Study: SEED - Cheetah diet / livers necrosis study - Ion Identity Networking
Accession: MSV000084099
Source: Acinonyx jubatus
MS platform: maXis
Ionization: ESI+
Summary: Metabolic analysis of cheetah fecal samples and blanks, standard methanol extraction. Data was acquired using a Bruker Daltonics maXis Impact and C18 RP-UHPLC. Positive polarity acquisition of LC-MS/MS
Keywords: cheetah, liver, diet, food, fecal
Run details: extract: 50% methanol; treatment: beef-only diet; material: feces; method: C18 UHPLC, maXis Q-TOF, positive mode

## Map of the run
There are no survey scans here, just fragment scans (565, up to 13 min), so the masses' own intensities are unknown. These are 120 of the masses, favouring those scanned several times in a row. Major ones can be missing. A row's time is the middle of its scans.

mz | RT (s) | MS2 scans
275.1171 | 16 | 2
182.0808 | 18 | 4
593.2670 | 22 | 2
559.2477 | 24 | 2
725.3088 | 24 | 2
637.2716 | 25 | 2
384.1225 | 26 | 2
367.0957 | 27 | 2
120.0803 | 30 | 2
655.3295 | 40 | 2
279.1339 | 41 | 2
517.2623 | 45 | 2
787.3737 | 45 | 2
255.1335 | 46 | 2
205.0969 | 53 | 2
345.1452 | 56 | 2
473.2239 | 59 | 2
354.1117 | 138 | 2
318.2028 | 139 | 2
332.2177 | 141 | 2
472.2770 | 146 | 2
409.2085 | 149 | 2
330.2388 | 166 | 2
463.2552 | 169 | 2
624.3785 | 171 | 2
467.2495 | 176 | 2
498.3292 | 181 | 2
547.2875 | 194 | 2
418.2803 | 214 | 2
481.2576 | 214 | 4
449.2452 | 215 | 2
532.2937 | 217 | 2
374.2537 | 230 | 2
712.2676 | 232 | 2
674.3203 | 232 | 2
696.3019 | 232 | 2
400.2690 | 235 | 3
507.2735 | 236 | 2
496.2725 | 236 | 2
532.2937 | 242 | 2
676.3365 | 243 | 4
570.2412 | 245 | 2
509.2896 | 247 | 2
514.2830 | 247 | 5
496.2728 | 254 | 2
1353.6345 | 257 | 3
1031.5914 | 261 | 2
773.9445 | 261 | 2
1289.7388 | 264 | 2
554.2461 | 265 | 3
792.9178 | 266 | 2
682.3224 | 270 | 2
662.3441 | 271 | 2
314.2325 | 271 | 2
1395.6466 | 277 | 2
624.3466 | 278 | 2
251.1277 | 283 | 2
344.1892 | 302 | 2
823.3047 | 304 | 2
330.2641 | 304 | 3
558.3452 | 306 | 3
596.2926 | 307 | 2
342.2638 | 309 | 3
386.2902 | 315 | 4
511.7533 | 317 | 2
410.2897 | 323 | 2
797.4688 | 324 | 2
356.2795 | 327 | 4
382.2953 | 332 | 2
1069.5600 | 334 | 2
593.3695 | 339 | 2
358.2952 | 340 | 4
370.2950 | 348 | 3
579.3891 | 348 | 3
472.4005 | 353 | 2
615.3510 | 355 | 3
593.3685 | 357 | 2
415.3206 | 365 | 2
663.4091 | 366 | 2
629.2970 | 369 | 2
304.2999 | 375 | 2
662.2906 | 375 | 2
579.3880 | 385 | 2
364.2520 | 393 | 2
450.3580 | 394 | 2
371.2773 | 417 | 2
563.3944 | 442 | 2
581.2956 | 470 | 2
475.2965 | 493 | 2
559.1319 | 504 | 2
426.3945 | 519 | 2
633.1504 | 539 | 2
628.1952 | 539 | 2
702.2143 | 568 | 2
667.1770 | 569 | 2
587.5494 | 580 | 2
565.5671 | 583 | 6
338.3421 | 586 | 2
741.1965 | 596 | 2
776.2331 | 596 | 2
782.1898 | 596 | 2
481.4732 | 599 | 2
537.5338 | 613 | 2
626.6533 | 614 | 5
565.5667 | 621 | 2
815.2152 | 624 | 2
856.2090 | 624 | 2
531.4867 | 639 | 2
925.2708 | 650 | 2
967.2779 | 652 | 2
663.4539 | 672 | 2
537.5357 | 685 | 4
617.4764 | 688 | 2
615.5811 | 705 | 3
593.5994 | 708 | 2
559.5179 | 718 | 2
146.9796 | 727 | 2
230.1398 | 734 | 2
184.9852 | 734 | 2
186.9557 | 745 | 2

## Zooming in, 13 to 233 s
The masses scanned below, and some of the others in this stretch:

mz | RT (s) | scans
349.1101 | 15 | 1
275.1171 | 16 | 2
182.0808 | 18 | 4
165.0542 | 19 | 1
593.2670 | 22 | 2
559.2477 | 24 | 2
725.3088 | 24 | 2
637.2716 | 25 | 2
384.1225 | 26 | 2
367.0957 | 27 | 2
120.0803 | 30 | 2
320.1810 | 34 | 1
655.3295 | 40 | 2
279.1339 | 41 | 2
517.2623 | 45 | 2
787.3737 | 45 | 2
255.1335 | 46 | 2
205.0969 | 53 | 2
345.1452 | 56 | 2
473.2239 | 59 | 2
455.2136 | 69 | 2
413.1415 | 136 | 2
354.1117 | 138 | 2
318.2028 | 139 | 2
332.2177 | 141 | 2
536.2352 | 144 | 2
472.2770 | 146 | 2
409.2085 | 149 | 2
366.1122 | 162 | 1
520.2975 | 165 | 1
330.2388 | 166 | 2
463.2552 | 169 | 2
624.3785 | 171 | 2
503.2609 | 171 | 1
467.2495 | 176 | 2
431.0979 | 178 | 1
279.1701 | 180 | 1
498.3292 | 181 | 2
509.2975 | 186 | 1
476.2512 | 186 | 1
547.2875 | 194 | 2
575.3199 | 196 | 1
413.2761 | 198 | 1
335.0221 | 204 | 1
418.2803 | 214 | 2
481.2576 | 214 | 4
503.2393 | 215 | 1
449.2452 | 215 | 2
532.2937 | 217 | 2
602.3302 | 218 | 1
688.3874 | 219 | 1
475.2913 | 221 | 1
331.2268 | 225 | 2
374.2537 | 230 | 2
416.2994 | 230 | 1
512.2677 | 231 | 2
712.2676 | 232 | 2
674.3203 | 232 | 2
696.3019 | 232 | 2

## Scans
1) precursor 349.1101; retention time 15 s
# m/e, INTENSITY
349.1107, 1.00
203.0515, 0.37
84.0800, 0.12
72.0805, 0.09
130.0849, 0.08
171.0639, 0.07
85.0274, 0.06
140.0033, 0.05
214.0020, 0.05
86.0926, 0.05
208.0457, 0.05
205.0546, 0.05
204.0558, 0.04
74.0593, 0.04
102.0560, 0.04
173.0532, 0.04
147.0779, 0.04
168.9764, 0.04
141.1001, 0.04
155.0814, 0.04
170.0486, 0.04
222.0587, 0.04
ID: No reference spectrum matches. No confident formula. Precursor loses C6H10O4 to 203.0515. Low-mass fragments fit 155.0814 C7H11N2O2+, 84.0800 C5H10N+, 74.0593 C3H8NO+, 72.0805 C4H10N+.

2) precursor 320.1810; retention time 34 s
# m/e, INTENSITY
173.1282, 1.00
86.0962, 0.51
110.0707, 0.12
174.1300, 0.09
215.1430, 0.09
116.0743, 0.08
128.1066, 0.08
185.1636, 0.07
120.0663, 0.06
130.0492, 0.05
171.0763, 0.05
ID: Ion C13H26N3O6+, likely [M+H]+ of C13H25N3O6; structure open.
Peaks: 86.0962: C5H12N+; 110.0707: C5H8N3+; 128.1066: C7H14NO+; 130.0492: C5H8NO3+; 171.0763: C7H11N2O3+; 173.1282: C8H17N2O2+; 185.1636: C10H21N2O+
Chance of each structure for C13H25N3O6 [M+H]+: Ser-Ile-Thr, CCC(C)C(NC(=O)C(N)CO)C(=O)NC(C(=O)O)C(C)O: 26%; Ser-Leu-Thr, CC(C)CC(NC(=O)C(N)CO)C(=O)NC(C(=O)O)C(C)O: 11%; none of these: 63%

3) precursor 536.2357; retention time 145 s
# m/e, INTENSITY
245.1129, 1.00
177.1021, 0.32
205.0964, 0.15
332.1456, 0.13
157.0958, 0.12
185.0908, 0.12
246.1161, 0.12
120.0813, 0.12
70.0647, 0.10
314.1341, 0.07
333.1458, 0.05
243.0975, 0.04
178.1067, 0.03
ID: Ion C24H34N5O9+, likely [M+H]+ of C24H33N5O9; structure open.
Peaks: 70.0647: C4H8N+; 120.0813: C8H10N+; 177.1021: C10H13N2O+; 185.0908: C8H13N2O3+; 205.0964: C11H13N2O2+; 245.1129: C10H17N2O5+; 314.1341: C13H20N3O6+
Chance of each structure for C24H33N5O9 [M+H]+: NCC(=O)NC(Cc1ccccc1)C(=O)NC(CO)C(=O)N1CCCC1C(=O)NC(CCC(=O)O)C(=O)O (in silico): 22%; none of these: 78%

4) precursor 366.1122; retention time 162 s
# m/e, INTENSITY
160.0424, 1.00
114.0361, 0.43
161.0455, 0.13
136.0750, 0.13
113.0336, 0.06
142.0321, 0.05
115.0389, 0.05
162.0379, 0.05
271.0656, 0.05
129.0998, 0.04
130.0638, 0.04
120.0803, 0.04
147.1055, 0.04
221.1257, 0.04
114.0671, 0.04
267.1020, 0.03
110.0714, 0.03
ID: Ion C16H20N3O5S+, likely [M+H]+ of C16H19N3O5S; structure open. Class: Peptidomimetics.
Peaks: 113.0336: C4H5N2O2+; 114.0361: C5H8NS+; 120.0803: C8H10N+; 130.0638: C9H8N+; 136.0750: C8H10NO+; 142.0321: C6H8NOS+; 160.0424: C6H10NO2S+
Chance of each structure for C16H19N3O5S [M+H]+: amoxicillin diketopiperazine, CC1(C)SC(C2NC(=O)C(c3ccc(O)cc3)NC2=O)NC1C(=O)O: 18%; none of these: 82%

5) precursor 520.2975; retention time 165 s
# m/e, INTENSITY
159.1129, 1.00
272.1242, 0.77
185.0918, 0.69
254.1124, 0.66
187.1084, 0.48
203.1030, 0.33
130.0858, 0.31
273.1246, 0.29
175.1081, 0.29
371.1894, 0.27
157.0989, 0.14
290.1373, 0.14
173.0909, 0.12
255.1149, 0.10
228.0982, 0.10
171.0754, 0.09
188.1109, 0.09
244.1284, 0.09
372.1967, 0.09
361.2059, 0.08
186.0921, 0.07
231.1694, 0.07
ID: Ion C22H42N5O9+, likely [M+H]+ of C22H41N5O9; structure open. Class: Carboxylic acids and derivatives.
Peaks: 130.0858: C6H12NO2+; 159.1129: C7H15N2O2+; 171.0754: C7H11N2O3+; 173.0909: C7H13N2O3+; 175.1081: C7H15N2O3+; 185.0918: C8H13N2O3+; 203.1030: C8H15N2O4+; 228.0982: C9H14N3O4+; 231.1694: C11H23N2O3+; 244.1284: C10H18N3O4+; 254.1124: C11H16N3O4+; 272.1242: C11H18N3O5+; 361.2059: C15H29N4O6+; 372.1967: C13H30N3O9+

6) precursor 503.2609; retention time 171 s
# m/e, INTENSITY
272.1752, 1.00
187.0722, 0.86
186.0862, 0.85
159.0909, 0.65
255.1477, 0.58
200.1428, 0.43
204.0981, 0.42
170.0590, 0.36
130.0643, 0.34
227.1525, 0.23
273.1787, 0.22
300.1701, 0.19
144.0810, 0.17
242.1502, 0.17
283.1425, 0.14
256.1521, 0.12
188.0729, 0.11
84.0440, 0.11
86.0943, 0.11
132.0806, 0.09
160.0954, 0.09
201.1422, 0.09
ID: Ion C24H35N6O6+, likely [M+H]+ of C24H34N6O6; structure open. Class: Polypeptides.
Peaks: 84.0440: C4H6NO+; 130.0643: C9H8N+; 132.0806: C9H10N+; 144.0810: C10H10N+; 159.0909: C10H11N2+; 170.0590: C11H8NO+; 186.0862: C7H12N3O3+; 187.0722: C8H7N6+; 200.1428: C14H18N+; 204.0981: C7H14N3O4+; 242.1502: C11H20N3O3+; 255.1477: C16H19N2O+; 272.1752: C16H22N3O+; 283.1425: C17H19N2O2+; 300.1701: C17H22N3O2+
Chance of each structure for C24H34N6O6 [M+H]+: CC(C)CC(NC(=O)C(N)Cc1c[nH]c2ccccc12)C(=O)NC(CCC(N)=O)C(=O)NCC(=O)O (in silico): 14%; CCC(C)C(NC(=O)C(N)Cc1c[nH]c2ccccc12)C(=O)NC(CCC(N)=O)C(=O)NCC(=O)O (in silico): 5%; none of these: 81%

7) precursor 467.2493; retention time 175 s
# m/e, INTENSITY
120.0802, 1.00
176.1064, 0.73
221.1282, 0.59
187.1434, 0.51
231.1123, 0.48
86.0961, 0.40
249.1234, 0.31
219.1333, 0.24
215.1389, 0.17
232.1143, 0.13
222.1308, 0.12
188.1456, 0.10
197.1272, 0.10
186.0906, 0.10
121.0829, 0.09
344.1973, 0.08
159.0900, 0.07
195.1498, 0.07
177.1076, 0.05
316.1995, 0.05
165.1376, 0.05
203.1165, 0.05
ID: Ion C22H35N4O7+, likely [M+H]+ of C22H34N4O7; structure open. Class: Polypeptides.
Peaks: 86.0961: C5H12N+; 120.0802: C8H10N+; 165.1376: C10H17N2+; 176.1064: C11H14NO+; 186.0906: C12H12NO+; 187.1434: C9H19N2O2+; 197.1272: C10H17N2O2+; 203.1165: C12H15N2O+; 215.1389: C10H19N2O3+; 219.1333: C9H19N2O4+; 221.1282: C12H17N2O2+; 231.1123: C13H15N2O2+; 249.1234: C13H17N2O3+
Chance of each structure for C22H34N4O7 [M+H]+: CC(C)CC(NC(=O)C(NC(=O)C(N)Cc1ccccc1)C(C)O)C(=O)NC(CO)C(=O)O (in silico): 16%; CCC(C)C(NC(=O)C(NC(=O)C(N)Cc1ccccc1)C(C)O)C(=O)NC(CO)C(=O)O (in silico): 7%; none of these: 77%

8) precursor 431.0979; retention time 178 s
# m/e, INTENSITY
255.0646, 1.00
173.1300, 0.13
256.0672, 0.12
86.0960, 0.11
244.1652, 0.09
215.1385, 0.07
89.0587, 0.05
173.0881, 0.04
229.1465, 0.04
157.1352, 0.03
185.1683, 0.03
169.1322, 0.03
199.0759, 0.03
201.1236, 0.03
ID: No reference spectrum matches. No confident formula. Precursor loses C6H8O6 to 255.0646. Low-mass fragments fit 86.0960 C5H12N+.

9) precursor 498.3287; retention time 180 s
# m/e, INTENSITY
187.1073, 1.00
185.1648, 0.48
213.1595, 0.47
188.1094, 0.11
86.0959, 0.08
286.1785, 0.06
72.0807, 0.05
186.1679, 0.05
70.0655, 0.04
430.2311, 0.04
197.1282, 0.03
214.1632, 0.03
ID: Ion C24H44N5O6+, likely [M+H]+ of C24H43N5O6; structure open. Class: Polypeptides.
Peaks: 70.0655: C4H8N+; 72.0807: C4H10N+; 86.0959: C5H12N+; 185.1648: C10H21N2O+; 187.1073: C8H15N2O3+; 213.1595: C11H21N2O2+

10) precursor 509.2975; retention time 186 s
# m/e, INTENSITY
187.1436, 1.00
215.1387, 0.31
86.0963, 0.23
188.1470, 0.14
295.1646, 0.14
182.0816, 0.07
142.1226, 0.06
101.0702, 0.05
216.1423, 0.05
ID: Ion C25H41N4O7+, likely [M+H]+ of C25H40N4O7; structure open.
Peaks: 86.0963: C5H12N+; 101.0702: C4H9N2O+; 142.1226: C8H16NO+; 182.0816: C9H12NO3+; 187.1436: C9H19N2O2+; 215.1387: C10H19N2O3+; 295.1646: C15H23N2O4+
Chance of each structure for C25H40N4O7 [M+H]+: CCC(C)C(NC(=O)C(N)C(C)O)C(=O)NC(CC(C)C)C(=O)NC(Cc1ccc(O)cc1)C(=O)O (in silico): 7%; CC(C)CC(NC(=O)C(CC(C)C)NC(=O)C(N)C(C)O)C(=O)NC(Cc1ccc(O)cc1)C(=O)O (in silico): 4%; none of these: 89%

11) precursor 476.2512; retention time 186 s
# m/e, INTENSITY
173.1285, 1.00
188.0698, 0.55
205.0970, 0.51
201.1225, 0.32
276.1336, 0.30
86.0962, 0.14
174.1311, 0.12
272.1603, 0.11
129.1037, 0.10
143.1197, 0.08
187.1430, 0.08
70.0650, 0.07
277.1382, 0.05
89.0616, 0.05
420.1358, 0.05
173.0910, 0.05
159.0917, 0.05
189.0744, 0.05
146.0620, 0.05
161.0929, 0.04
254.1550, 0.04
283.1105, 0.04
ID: Ion C23H34N5O6+, likely [M+H]+ of C23H33N5O6; structure open. Class: Polypeptides.
Peaks: 70.0650: C4H8N+; 86.0962: C5H12N+; 159.0917: C10H11N2+; 173.0910: C7H13N2O3+; 173.1285: C8H17N2O2+; 187.1430: C9H19N2O2+; 188.0698: C11H10NO2+; 201.1225: C9H17N2O3+; 205.0970: C11H13N2O2+; 272.1603: C12H22N3O4+; 276.1336: C14H18N3O3+
Chance of each structure for C23H33N5O6 [M+H]+: CC(C)CC(NC(=O)C(N)CO)C(=O)NC(C)C(=O)NC(Cc1c[nH]c2ccccc12)C(=O)O (in silico): 8%; CCC(C)C(NC(=O)C(N)CO)C(=O)NC(C)C(=O)NC(Cc1c[nH]c2ccccc12)C(=O)O (in silico): 3%; none of these: 89%

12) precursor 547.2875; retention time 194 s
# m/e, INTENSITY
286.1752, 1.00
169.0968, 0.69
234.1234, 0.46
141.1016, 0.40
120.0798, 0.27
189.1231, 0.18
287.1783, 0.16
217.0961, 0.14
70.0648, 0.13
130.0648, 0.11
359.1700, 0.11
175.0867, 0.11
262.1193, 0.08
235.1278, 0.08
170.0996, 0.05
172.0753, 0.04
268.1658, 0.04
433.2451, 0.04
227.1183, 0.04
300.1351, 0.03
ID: Ion C26H39N6O7+, likely [M+H]+ of C26H38N6O7; structure open. Class: Polypeptides.
Peaks: 70.0648: C4H8N+; 120.0798: C8H10N+; 130.0648: C9H8N+; 141.1016: C7H13N2O+; 169.0968: C8H13N2O2+; 175.0867: C10H11N2O+; 189.1231: C8H17N2O3+; 217.0961: C12H13N2O2+; 234.1234: C12H16N3O2+; 286.1752: C13H24N3O4+; 359.1700: C18H23N4O4+
Chance of each structure for C26H38N6O7 [M+H]+: CC(NC(=O)C1CCCN1C(=O)C(Cc1ccccc1)NC(=O)C(N)CC(N)=O)C(=O)NC(C(=O)O)C(C)C (in silico): 23%; none of these: 77%

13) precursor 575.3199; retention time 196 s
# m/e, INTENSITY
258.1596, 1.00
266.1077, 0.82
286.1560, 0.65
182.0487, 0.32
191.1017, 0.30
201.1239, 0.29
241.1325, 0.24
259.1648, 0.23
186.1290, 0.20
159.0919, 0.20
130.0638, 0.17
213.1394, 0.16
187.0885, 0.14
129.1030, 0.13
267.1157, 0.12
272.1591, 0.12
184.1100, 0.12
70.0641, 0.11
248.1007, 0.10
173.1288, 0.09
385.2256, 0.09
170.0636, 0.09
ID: Ion C28H43N6O7+, likely [M+H]+ of C28H42N6O7; structure open.
Peaks: 70.0641: C4H8N+; 159.0919: C10H11N2+; 173.1288: C8H17N2O2+; 191.1017: C7H15N2O4+; 241.1325: C15H17N2O+; 258.1596: C15H20N3O+; 266.1077: C21H14+•; 267.1157: C21H15+; 272.1591: C12H22N3O4+; 286.1560: C18H22O3+•; 385.2256: C26H29N2O+
Chance of each structure for C28H42N6O7 [M+H]+: CC(NC(=O)C(NC(=O)C(NC(=O)C(NC(=O)C(N)Cc1c[nH]c2ccccc12)C(C)C)C(C)C)C(C)O)C(=O)O (in silico): 13%; CC(NC(=O)C(NC(=O)C(Cc1c[nH]c2ccccc12)NC(=O)C(N)C(C)C)C(C)C)C(=O)NC(C(=O)O)C(C)O (in silico): 4%; none of these: 83%

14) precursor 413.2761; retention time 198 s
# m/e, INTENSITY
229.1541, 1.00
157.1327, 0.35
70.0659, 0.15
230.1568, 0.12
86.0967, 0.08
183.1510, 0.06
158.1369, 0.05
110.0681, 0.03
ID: Ion C20H37N4O5+, likely [M+H]+ of C20H36N4O5; structure open. Class: Polypeptides.
Peaks: 70.0659: C4H8N+; 86.0967: C5H12N+; 157.1327: C8H17N2O+; 229.1541: C11H21N2O3+

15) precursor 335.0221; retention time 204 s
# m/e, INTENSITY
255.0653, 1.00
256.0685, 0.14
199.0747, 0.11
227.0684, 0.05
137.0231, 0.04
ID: Ion C15H11O7S+, likely [M+H]+ of C15H10O7S; structure open. Class: Isoflavonoids.
Peaks: 137.0231: C7H5O3+; 199.0747: C13H11O2+; 255.0653: C15H11O4+ (SO3 lost)
Chance of each structure for C15H10O7S [M+H]+: [3-(4-hydroxyphenyl)-4-oxochromen-7-yl] hydrogen sulfate, O=c1c(-c2ccc(O)cc2)coc2cc(OS(=O)(=O)O)ccc12: 19%; Daidzein 4'-sulfate, O=c1c(-c2ccc(OS(=O)(=O)O)cc2)coc2cc(O)ccc12: 12%; none of these: 69%

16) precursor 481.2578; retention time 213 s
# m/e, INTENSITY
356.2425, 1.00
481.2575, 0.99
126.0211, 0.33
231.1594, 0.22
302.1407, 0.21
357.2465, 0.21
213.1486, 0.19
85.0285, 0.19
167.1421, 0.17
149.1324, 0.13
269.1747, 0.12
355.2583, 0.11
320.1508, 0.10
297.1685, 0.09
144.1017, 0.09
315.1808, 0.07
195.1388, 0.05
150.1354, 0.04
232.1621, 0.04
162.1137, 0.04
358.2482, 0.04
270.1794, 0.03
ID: Ion C21H41N2O8S+, likely [M+H]+ of C21H40N2O8S; structure open.
Peaks: 85.0285: C4H5O2+; 126.0211: C2H8NO3S+; 144.1017: C7H14NO2+; 149.1324: C11H17+; 167.1421: C11H19O+; 213.1486: C12H21O3+; 231.1594: C12H23O4+; 269.1747: C15H25O4+; 297.1685: C16H25O5+; 302.1407: C14H24NO4S+; 320.1508: C14H26NO5S+; 355.2583: C19H35N2O4+; 356.2425: C19H34NO5+; 481.2575: precursor
Chance of each structure for C21H40N2O8S [M+H]+: C[N+](C)(C)CC(CC(=O)[O-])OC(=O)CCCCCCCCCCC(=O)NCCS(=O)(=O)O (in silico): 22%; none of these: 78%

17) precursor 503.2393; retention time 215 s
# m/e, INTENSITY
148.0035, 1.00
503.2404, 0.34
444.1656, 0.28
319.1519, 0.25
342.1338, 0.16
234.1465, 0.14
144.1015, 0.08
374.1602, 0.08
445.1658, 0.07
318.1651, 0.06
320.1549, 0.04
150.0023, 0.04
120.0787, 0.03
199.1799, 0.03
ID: Comes out with scan 16, and the two masses fit one molecule, C21H40N2O8S, as [M+H]+ there and [M+Na]+ here. That would make the ion C21H40N2NaO8S+.
Peaks: 144.1015: C7H14NO2+; 234.1465: C12H21NNaO2+; 342.1338: C14H25NNaO5S+; 374.1602: C15H29NNaO6S+; 444.1656: C18H31NNaO8S+ (C3H9N lost); 503.2404: precursor
Chance of each structure for C21H40N2O8S [M+Na]+: C[N+](C)(C)CC(CC(=O)[O-])OC(=O)CCCCCCCCCCC(=O)NCCS(=O)(=O)O (in silico): 22%; none of these: 78%

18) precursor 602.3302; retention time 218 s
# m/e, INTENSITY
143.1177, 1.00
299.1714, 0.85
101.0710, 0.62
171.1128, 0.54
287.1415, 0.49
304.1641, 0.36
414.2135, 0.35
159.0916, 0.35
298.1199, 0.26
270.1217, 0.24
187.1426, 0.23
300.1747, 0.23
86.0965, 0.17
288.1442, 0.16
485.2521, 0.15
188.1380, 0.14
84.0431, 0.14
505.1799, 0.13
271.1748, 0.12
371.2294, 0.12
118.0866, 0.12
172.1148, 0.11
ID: Ion C29H44N7O7+, likely [M+H]+ of C29H43N7O7; structure open.
Peaks: 86.0965: C5H12N+; 101.0710: C4H9N2O+; 118.0866: C5H12NO2+; 143.1177: C7H15N2O+; 159.0916: C10H11N2+; 171.1128: C8H15N2O2+; 188.1380: C8H18N3O2+; 270.1217: C13H14N6O+•; 287.1415: C21H19O+; 299.1714: C13H23N4O4+; 304.1641: C16H22N3O3+; 414.2135: C21H28N5O4+
Chance of each structure for C29H43N7O7 [M+H]+: CC(C)CC(NC(=O)CN)C(=O)NC(CCC(N)=O)C(=O)NC(Cc1c[nH]c2ccccc12)C(=O)NC(C(=O)O)C(C)C (in silico): 7%; CCC(C)C(NC(=O)CN)C(=O)NC(CCC(N)=O)C(=O)NC(Cc1c[nH]c2ccccc12)C(=O)NC(C(=O)O)C(C)C (in silico): 5%; none of these: 88%

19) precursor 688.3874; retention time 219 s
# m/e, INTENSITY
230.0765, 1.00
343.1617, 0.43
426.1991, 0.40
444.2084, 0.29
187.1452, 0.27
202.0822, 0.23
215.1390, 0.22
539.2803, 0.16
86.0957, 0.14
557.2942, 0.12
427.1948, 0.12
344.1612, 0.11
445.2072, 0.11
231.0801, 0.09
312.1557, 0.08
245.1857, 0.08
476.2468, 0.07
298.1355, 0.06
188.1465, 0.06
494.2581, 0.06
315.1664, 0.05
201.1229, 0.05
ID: Ion C30H54N7O11+, likely [M+H]+ of C30H53N7O11; structure open.
Peaks: 86.0957: C5H12N+; 201.1229: C9H17N2O3+; 215.1390: C10H19N2O3+; 230.0765: C8H12N3O5+; 245.1857: C12H25N2O3+; 298.1355: C8H20N5O7+; 315.1664: C13H23N4O5+; 344.1612: C19H18N7+; 426.1991: C20H30N2O8+•; 427.1948: C21H31O9+; 444.2084: C18H30N5O8+; 445.2072: C21H33O10+; 539.2803: C24H39N6O8+

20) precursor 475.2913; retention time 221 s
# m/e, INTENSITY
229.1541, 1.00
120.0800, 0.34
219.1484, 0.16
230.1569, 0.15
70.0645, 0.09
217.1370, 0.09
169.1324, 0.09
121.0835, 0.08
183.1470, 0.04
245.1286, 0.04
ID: The ion is C25H39N4O5+.
Peaks: 70.0645: C4H8N+; 120.0800: C8H10N+; 169.1324: C9H17N2O+; 219.1484: C13H19N2O+; 229.1541: C11H21N2O3+

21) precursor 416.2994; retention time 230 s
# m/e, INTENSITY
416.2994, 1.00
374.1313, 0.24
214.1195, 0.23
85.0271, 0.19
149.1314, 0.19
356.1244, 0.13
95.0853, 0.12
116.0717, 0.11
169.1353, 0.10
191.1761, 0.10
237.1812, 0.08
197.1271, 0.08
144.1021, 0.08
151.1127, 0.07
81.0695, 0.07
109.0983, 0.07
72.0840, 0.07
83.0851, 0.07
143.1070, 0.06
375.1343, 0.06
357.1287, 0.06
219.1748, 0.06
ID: acylcarnitine; CAR 15:1;O2; C22H41NO6; [M+H]+. The places of the oxygens and of any double bond are not determined.
Peaks: 81.0695: C6H9+; 83.0851: C6H11+; 95.0853: C7H11+; 143.1070: C8H15O2+; 144.1021: C7H14NO2+; 149.1314: C11H17+; 219.1748: C15H23O+; 416.2994: precursor

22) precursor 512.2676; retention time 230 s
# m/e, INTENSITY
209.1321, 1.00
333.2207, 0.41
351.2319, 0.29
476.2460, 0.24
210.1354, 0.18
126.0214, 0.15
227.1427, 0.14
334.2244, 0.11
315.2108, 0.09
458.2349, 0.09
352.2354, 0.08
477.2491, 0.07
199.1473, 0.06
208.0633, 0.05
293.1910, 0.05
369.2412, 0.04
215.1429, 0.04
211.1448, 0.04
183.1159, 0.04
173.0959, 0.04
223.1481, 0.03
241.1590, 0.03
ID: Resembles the [M+H-H2O]+ spectrum of Taurocholic acid (CC(CCC(=O)NCCS(=O)(=O)O)C1CCC2C3C(O)CC4CC(O)CCC4(C)C3CC(O)C12C, m/z 498.2884); the precursor differs by +O -H2. That gives C26H42NO7S+. The link is tentative.
Peaks: 126.0214: C2H8NO3S+; 173.0959: C12H13O+; 183.1159: C14H15+; 199.1473: C15H19+; 208.0633: C7H14NO4S+; 209.1321: C16H17+; 215.1429: C15H19O+; 223.1481: C17H19+; 227.1427: C16H19O+; 241.1590: C17H21O+; 333.2207: C24H29O+; 351.2319: C24H31O2+; 476.2460: C26H38NO5S+ (2 H2O lost)

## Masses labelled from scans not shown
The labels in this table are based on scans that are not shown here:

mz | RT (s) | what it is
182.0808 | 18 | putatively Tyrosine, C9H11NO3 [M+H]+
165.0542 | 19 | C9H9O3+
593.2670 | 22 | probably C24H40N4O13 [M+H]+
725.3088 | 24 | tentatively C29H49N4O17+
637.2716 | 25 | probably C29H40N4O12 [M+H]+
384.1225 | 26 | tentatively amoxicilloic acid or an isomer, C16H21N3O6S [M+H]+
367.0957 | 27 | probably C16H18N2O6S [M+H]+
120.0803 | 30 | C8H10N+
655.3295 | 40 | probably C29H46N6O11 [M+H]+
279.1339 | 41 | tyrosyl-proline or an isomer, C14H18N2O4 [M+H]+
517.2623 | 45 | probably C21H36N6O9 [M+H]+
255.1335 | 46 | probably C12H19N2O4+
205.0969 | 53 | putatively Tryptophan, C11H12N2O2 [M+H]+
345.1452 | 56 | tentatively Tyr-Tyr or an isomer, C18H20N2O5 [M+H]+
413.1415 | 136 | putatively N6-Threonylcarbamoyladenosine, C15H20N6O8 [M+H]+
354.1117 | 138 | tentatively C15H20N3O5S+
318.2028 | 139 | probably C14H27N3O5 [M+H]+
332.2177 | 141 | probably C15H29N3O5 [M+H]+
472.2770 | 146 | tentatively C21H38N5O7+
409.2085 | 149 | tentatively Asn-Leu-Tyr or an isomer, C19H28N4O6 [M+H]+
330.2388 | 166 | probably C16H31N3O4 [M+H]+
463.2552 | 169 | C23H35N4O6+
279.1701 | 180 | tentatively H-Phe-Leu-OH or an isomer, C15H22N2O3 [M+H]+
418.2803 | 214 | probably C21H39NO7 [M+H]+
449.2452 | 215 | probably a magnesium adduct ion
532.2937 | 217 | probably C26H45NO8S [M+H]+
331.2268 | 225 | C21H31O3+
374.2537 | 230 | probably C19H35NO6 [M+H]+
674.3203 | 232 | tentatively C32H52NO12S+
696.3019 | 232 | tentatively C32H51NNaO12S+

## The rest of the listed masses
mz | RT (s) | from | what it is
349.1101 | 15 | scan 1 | no label
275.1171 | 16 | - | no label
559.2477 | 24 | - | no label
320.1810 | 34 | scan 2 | probably C13H25N3O6 [M+H]+
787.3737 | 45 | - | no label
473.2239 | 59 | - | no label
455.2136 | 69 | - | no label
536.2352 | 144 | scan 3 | probably C24H33N5O9 [M+H]+
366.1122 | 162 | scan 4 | probably C16H19N3O5S [M+H]+
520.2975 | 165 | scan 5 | probably C22H41N5O9 [M+H]+
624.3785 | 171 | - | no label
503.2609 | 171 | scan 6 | probably C24H34N6O6 [M+H]+
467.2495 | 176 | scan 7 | probably C22H34N4O7 [M+H]+
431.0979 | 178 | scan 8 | no label
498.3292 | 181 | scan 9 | probably C24H43N5O6 [M+H]+
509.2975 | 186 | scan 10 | probably C25H40N4O7 [M+H]+
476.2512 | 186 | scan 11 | probably C23H33N5O6 [M+H]+
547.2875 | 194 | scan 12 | probably C26H38N6O7 [M+H]+
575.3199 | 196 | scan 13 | probably C28H42N6O7 [M+H]+
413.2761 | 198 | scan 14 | probably C20H36N4O5 [M+H]+
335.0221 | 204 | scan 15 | probably C15H10O7S [M+H]+
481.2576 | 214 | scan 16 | probably C21H40N2O8S [M+H]+
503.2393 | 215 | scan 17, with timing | probably [M+Na]+ of the molecule that gives 481.2576 (C21H40N2O8S)
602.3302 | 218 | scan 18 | probably C29H43N7O7 [M+H]+
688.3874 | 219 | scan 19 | probably C30H53N7O11 [M+H]+
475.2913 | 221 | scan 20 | C25H39N4O5+
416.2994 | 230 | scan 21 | CAR 15:1;O2, C22H41NO6 [M+H]+
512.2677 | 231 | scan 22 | C26H42NO7S+
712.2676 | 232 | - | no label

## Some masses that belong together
- At 214 s, 2 masses probably come from one molecule, C21H40N2O8S: 481.2576 [M+H]+ and 503.2393 [M+Na]+.